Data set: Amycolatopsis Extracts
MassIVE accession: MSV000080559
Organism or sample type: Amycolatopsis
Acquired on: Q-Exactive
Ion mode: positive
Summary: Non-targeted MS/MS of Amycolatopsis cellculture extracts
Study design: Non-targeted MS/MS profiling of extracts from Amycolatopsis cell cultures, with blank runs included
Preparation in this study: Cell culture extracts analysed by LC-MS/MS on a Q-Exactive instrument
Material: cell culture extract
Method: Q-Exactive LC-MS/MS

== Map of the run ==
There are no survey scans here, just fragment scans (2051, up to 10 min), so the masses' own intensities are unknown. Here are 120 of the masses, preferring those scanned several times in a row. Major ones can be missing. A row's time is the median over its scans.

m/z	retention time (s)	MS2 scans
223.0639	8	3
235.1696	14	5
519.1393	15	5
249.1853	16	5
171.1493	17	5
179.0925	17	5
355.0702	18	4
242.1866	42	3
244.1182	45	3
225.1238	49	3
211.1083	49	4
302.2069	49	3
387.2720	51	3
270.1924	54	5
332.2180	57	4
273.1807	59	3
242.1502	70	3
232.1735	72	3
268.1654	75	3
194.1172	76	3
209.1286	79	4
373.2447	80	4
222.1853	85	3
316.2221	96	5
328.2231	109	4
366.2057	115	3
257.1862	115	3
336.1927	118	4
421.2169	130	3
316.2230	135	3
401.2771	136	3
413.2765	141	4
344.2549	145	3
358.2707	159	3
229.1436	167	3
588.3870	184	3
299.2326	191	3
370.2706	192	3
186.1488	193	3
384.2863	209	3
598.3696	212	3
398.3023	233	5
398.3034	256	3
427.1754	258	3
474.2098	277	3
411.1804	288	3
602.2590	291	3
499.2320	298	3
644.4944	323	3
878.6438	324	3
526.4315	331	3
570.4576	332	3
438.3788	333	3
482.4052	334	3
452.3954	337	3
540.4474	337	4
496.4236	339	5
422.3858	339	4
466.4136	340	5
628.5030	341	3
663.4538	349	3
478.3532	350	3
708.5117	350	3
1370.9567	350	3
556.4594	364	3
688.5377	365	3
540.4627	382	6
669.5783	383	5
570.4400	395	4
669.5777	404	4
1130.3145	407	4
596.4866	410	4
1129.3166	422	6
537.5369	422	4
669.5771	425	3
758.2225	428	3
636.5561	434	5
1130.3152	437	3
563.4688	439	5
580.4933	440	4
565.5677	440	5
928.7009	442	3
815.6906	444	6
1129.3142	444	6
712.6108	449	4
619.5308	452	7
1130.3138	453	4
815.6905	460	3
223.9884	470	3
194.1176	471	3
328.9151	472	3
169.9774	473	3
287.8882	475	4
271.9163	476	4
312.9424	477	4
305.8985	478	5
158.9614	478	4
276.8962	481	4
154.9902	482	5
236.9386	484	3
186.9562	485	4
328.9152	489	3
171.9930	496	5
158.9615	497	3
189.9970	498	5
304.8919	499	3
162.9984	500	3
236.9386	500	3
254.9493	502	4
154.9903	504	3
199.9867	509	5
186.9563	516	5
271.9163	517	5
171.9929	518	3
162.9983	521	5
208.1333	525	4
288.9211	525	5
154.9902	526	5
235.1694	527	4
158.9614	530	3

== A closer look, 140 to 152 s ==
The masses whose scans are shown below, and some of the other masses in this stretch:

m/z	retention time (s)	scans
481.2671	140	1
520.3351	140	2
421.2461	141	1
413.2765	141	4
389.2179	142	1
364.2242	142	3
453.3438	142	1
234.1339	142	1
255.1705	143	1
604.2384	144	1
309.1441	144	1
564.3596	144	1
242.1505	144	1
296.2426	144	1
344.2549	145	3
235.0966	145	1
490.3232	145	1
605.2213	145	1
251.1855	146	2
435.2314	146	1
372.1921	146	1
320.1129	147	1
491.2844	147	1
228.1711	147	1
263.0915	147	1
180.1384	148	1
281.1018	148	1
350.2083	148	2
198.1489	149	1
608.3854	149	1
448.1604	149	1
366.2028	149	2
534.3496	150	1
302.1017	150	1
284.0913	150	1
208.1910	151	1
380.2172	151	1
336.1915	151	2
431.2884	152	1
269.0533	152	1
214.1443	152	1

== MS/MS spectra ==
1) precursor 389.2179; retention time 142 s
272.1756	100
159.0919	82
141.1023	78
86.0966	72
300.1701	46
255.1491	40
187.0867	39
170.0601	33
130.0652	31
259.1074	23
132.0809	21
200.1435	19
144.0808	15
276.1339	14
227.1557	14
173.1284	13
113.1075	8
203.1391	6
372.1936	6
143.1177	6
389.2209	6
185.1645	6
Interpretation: Fragment formulas: 272.1756 C16H22N3O+, 159.0919 C10H11N2+. Tentatively CCC(C)C(NC(=O)C(N)Cc1c[nH]c2ccccc12)C(=O)NC(C)C(=O)O or a related isomer (C20H28N4O4, [M+H]+). (p = 0.52)

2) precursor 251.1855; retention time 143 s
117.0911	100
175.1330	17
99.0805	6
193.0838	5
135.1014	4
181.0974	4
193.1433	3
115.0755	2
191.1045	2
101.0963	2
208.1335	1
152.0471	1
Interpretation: Likely formula C12H26O5 ([M+H]+, ion C12H27O5+). (p = 0.99).
Structure candidates for C12H26O5 [M+H]+, most likely first:
- 0.29 CC(O)COCC(C)OC(C)COCC(C)O
- 0.18 Tetrapropylene glycol, CC(O)COC(C)COC(C)COC(C)CO
- 0.17 CC(O)COC(C)COCC(C)OCC(C)O
- 0.09 1-[2-[2-(2-hydroxypropoxy)propoxy]propoxy]propan-2-ol, CC(O)COCC(C)OCC(C)OCC(C)O
- 0.09 3-[3-[3-(3-hydroxypropoxy)propoxy]propoxy]propan-1-ol, OCCCOCCCOCCCOCCCO
- 0.18 other

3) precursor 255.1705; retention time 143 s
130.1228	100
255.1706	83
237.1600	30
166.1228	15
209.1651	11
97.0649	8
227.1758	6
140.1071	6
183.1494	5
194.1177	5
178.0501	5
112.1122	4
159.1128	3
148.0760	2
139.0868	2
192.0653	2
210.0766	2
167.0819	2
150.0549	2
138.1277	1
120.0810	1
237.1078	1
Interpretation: Likely formula C13H22N2O3 ([M+H]+, ion C13H23N2O3+). (p = 0.76) Likely class: Carboxylic acids and derivatives.

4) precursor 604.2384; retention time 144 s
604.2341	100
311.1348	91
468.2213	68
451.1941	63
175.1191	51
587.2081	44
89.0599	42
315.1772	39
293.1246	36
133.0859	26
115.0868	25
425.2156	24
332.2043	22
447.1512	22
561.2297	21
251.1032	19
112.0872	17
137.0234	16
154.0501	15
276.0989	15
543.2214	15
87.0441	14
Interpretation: Small ions: 154.0501 C7H8NO3+, 115.0868 C5H11N2O+, 89.0599 C4H9O2+, 87.0441 C4H7O2+. Often a marker: 89.0599 (polyethylene glycol unit); isomers are possible.

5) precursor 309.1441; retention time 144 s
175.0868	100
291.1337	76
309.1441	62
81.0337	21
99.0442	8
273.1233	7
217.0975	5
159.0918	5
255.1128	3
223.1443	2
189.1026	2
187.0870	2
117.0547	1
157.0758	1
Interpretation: Likely formula C15H20N2O5 ([M+H]+, ion C15H21N2O5+). (p = 0.99).
Structure candidates for C15H20N2O5 [M+H]+, most likely first:
- 0.44 Cc1cc2ncc(=O)n(CC(O)C(O)C(O)CO)c2cc1C
- 0.56 other

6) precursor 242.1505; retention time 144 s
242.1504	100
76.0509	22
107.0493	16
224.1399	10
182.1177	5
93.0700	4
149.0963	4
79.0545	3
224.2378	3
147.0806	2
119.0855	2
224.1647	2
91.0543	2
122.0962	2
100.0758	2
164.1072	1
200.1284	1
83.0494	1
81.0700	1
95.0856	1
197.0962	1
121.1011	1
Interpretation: Neutral losses: H2O to 224.1399. Small ions: 149.0963 C10H13O+, 119.0855 C9H11+, 107.0493 C7H7O+, 93.0700 C7H9+, 79.0545 C6H7+. Candidate ion formulas, none certain: C11H20N3O3+, score 0.87. If right, neutral C11H19N3O3, [M+H]+.

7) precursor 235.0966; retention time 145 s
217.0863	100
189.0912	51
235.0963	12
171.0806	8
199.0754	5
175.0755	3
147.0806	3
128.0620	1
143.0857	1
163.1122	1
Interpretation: Peaks explained: 217.0863 C13H13O3+, 199.0754 C13H11O2+, 189.0912 C12H13O2+, 171.0806 C12H11O+. Likely formula C13H14O4 ([M+H]+, ion C13H15O4+). (p = 0.96)

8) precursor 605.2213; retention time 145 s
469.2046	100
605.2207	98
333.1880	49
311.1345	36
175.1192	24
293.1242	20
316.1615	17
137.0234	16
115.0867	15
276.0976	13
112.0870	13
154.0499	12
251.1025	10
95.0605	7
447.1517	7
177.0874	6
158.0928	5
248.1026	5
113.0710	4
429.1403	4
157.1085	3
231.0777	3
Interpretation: Assigned ions: 469.2046 C19H29N6O8+, 333.1880 C12H25N6O5+. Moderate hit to Mirubactin, N=C(N)NCCCC(NC(=O)c1cccc(O)c1O)C(=O)NC(CCCN(C=O)OC(=O)c1cccc(O)c1O)C(=O)O; C26H32N6O11 as [M+H]+. The formula is firmer than the structure.

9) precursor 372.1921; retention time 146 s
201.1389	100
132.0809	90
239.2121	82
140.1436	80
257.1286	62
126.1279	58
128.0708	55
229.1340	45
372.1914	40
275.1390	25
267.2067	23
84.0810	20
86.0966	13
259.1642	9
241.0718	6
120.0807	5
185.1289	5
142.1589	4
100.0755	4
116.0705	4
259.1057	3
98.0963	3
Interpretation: Appears at about the same time as scan 1, and the two masses fit one molecule, C20H28N4O4, as [M+H]+ there and [M+H-NH3]+ here. The ion is then C20H26N3O4+.
Structure candidates for C20H25N3O4 [M+H]+, most likely first:
- 0.18 O=C(OC(=O)C(Cc1ccccc1)N1CCNC2(CC2)C1=O)C1CCCN1
- 0.09 O=C(O)C1CCCN1C(=O)C1Cc2ccccc2CN1C(=O)N1CCCC1
- 0.73 other

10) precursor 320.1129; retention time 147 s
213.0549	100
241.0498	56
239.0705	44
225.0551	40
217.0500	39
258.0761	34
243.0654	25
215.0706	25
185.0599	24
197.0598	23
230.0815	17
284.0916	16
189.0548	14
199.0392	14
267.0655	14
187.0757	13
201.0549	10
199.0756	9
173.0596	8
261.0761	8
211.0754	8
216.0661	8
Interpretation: Assigned ions: 258.0761 C14H12NO4+, 241.0498 C14H9O4+, 239.0705 C15H11O3+, 225.0551 C14H9O3+, 217.0500 C12H9O4+, 213.0549 C13H9O3+. Likely formula C16H17NO6 ([M+H]+, ion C16H18NO6+). (p = 0.99)

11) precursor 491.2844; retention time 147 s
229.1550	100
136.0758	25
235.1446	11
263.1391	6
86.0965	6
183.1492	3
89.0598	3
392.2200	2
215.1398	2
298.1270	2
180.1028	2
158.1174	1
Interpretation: Fragment formulas: 263.1391 C14H19N2O3+, 235.1446 C13H19N2O2+, 229.1550 C11H21N2O3+, 136.0758 C8H10NO+, 86.0965 C5H12N+. Ion formula C25H39N4O6+; adduct and structure open. (p = 0.99)

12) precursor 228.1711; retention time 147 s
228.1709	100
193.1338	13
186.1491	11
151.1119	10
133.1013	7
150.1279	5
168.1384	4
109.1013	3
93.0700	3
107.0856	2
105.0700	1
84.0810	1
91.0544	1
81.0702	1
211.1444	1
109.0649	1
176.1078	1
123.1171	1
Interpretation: Ion formula probably C11H22N3O2+. (p = 0.77)

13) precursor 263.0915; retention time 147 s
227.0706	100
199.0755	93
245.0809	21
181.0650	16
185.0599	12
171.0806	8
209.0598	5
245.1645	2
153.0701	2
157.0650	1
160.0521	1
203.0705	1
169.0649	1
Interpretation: Ion formula C14H15O5+; adduct and structure open. May be an in-source fragment. (p = 0.99)

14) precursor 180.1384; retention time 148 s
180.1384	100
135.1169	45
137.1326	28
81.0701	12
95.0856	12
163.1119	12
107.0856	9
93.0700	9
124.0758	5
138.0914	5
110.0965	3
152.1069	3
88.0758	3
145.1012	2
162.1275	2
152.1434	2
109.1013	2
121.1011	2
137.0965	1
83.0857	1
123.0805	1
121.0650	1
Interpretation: Fragment formulas: 137.1326 C10H17+, 135.1169 C10H15+. Ion formula C11H18NO+; adduct and structure open. (p = 1.00)

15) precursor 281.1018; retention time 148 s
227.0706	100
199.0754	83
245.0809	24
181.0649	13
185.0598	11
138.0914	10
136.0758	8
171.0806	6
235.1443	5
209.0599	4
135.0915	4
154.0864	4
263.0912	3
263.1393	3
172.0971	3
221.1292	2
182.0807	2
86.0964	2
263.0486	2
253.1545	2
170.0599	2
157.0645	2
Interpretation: Fragments: 245.0809 C14H13O4+, 227.0706 C14H11O3+, 199.0754 C13H11O2+, 185.0598 C12H9O2+, 181.0649 C13H9O+, 171.0806 C12H11O+. Likely formula C14H16O6 ([M+H]+, ion C14H17O6+). (p = 0.91).
Structure candidates for C14H16O6 [M+H]+, most likely first:
- 0.34 Juglomycin I, O=C(O)CC(O)CC1CC(=O)c2c(O)cccc2C1O
- 0.66 other

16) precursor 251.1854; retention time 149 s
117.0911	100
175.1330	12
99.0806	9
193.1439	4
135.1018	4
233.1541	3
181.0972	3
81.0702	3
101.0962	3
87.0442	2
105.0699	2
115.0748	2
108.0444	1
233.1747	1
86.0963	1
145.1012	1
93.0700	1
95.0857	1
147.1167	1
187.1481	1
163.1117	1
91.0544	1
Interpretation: Likely formula C12H26O5 ([M+H]+, ion C12H27O5+). (p = 0.99).
Structure candidates for C12H26O5 [M+H]+, most likely first:
- 0.29 CC(O)COCC(C)OC(C)COCC(C)O
- 0.18 Tetrapropylene glycol, CC(O)COC(C)COC(C)COC(C)CO
- 0.17 CC(O)COC(C)COCC(C)OCC(C)O
- 0.09 1-[2-[2-(2-hydroxypropoxy)propoxy]propoxy]propan-2-ol, CC(O)COCC(C)OCC(C)OCC(C)O
- 0.09 3-[3-[3-(3-hydroxypropoxy)propoxy]propoxy]propan-1-ol, OCCCOCCCOCCCOCCCO
- 0.18 other

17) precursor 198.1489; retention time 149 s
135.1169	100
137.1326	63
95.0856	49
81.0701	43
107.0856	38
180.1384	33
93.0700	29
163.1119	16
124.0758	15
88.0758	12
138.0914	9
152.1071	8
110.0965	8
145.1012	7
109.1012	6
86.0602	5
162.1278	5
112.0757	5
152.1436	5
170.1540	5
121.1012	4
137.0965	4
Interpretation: Ion formula C11H20NO2+; adduct and structure open. (p = 1.00)

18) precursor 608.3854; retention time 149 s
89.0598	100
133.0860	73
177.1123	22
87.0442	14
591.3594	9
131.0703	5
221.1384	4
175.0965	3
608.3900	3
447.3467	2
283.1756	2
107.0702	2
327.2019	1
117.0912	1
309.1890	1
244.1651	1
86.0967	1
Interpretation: Fragment formulas: 221.1384 C10H21O5+, 177.1123 C8H17O4+, 133.0860 C6H13O3+, 117.0912 C6H13O2+, 89.0598 C4H9O2+, 87.0442 C4H7O2+. C26H54O14, [M+NH4]+: HO-PEG13-OH or an isomer (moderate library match). OCCOCCOCCOCCOCCOCCOCCOCCOCCOCCOCCOCCOCCO

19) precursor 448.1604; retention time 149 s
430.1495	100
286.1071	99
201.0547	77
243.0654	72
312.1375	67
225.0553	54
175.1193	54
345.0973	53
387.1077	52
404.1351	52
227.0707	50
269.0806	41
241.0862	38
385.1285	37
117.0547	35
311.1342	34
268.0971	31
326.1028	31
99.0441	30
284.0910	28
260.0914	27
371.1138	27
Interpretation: Level 4: C22H26NO9+.

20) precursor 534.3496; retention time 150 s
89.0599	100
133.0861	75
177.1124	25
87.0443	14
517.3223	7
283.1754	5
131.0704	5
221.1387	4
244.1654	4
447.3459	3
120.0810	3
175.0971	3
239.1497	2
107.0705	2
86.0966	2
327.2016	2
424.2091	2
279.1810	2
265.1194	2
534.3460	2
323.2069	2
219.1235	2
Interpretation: Likely formula C23H48O12 ([M+NH4]+, ion C23H52NO12+). (p = 0.99)

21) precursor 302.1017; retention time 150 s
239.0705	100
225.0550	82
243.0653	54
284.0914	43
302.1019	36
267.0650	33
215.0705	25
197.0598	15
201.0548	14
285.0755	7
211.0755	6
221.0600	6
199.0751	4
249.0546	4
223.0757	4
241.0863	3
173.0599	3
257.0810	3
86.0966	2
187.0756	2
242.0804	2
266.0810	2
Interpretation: Elutes with scan 10, and together they fit one molecule, C16H17NO6, as [M+H]+ there and [M+H-H2O]+ here. From this scan alone: Neutral losses: H2O to 284.0914, H2O + NH3 to 267.0650. Peaks explained: 284.0914 C16H14NO4+, 243.0653 C14H11O4+, 239.0705 C15H11O3+, 225.0550 C14H9O3+. Tentatively Nanaomycin C, CC1OC(CC(N)=O)CC2=C1C(=O)c1c(O)cccc1C2=O or a related isomer (C16H15NO5, [M+H]+). (p = 0.51).
Structure candidates for C16H15NO5 [M+H]+, most likely first:
- 0.19 Nanaomycin C, CC1OC(CC(N)=O)CC2=C1C(=O)c1c(O)cccc1C2=O
- 0.81 other

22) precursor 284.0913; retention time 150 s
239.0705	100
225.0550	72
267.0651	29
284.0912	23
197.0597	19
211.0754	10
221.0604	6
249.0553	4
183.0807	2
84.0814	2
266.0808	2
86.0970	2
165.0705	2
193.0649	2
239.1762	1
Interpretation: Comes out with scan 21, and the two masses fit one molecule, C16H15NO5, as [M+H]+ there and [M+H-H2O]+ here. So this ion is probably C16H14NO4+.

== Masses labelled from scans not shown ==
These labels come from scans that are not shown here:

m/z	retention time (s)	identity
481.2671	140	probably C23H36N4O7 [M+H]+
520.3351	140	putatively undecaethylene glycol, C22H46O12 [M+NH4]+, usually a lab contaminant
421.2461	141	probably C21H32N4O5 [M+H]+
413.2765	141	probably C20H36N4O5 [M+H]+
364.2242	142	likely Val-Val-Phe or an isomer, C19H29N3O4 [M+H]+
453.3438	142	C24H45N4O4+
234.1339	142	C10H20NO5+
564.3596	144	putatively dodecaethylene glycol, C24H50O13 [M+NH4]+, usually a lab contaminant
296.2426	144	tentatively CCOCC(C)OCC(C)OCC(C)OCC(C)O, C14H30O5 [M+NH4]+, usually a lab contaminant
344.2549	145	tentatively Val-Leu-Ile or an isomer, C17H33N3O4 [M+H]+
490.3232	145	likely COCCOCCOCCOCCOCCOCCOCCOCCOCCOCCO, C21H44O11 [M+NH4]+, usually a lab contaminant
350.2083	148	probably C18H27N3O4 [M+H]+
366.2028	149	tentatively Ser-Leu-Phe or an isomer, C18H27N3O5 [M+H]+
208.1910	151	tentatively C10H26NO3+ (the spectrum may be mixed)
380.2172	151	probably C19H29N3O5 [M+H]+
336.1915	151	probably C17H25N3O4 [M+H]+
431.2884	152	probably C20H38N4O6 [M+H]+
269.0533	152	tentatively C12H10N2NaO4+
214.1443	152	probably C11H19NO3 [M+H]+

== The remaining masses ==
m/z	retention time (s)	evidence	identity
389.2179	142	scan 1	tentatively CCC(C)C(NC(=O)C(N)Cc1c[nH]c2ccccc12)C(=O)NC(C)C(=O)O or an isomer, C20H28N4O4 [M+H]+
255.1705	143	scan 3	probably C13H22N2O3 [M+H]+
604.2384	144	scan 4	not assigned
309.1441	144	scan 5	probably C15H20N2O5 [M+H]+
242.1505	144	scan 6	not assigned
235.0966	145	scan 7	probably C13H14O4 [M+H]+
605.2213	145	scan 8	tentatively Mirubactin or an isomer, C26H32N6O11 [M+H]+
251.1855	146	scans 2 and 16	probably C12H26O5 [M+H]+
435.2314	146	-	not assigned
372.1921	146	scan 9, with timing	probably [M+H-NH3]+ of the molecule that gives 389.2179 (C20H28N4O4)
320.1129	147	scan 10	probably C16H17NO6 [M+H]+
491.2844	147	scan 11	C25H39N4O6+
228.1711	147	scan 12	tentatively C11H22N3O2+
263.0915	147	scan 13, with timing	probably [M+H-H2O]+ of the molecule that gives 281.1018 (C14H16O6)
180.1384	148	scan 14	C11H18NO+
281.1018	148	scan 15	probably C14H16O6 [M+H]+
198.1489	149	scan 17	C11H20NO2+
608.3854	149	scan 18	tentatively HO-PEG13-OH or an isomer, C26H54O14 [M+NH4]+, usually a lab contaminant
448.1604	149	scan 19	C22H26NO9+
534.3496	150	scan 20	probably C23H48O12 [M+NH4]+, in a PEG-type series, so probably a contaminant
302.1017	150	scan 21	tentatively Nanaomycin C or an isomer, C16H15NO5 [M+H]+
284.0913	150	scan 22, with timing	probably [M+H-H2O]+ of the molecule that gives 302.1017 (tentatively Nanaomycin C or an isomer)

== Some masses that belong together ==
- At 142 s, 2 masses probably come from one molecule, tentatively CCC(C)C(NC(=O)C(N)Cc1c[nH]c2ccccc12)C(=O)NC(C)C(=O)O or an isomer (C20H28N4O4): 389.2179 [M+H]+ and 372.1921 [M+H-NH3]+.
- At 148 s, 2 masses probably come from one molecule, C14H16O6: 281.1018 [M+H]+ and 263.0915 [M+H-H2O]+.
- At 150 s, 2 masses probably come from one molecule, tentatively Nanaomycin C or an isomer (C16H15NO5): 302.1017 [M+H]+ and 284.0913 [M+H-H2O]+.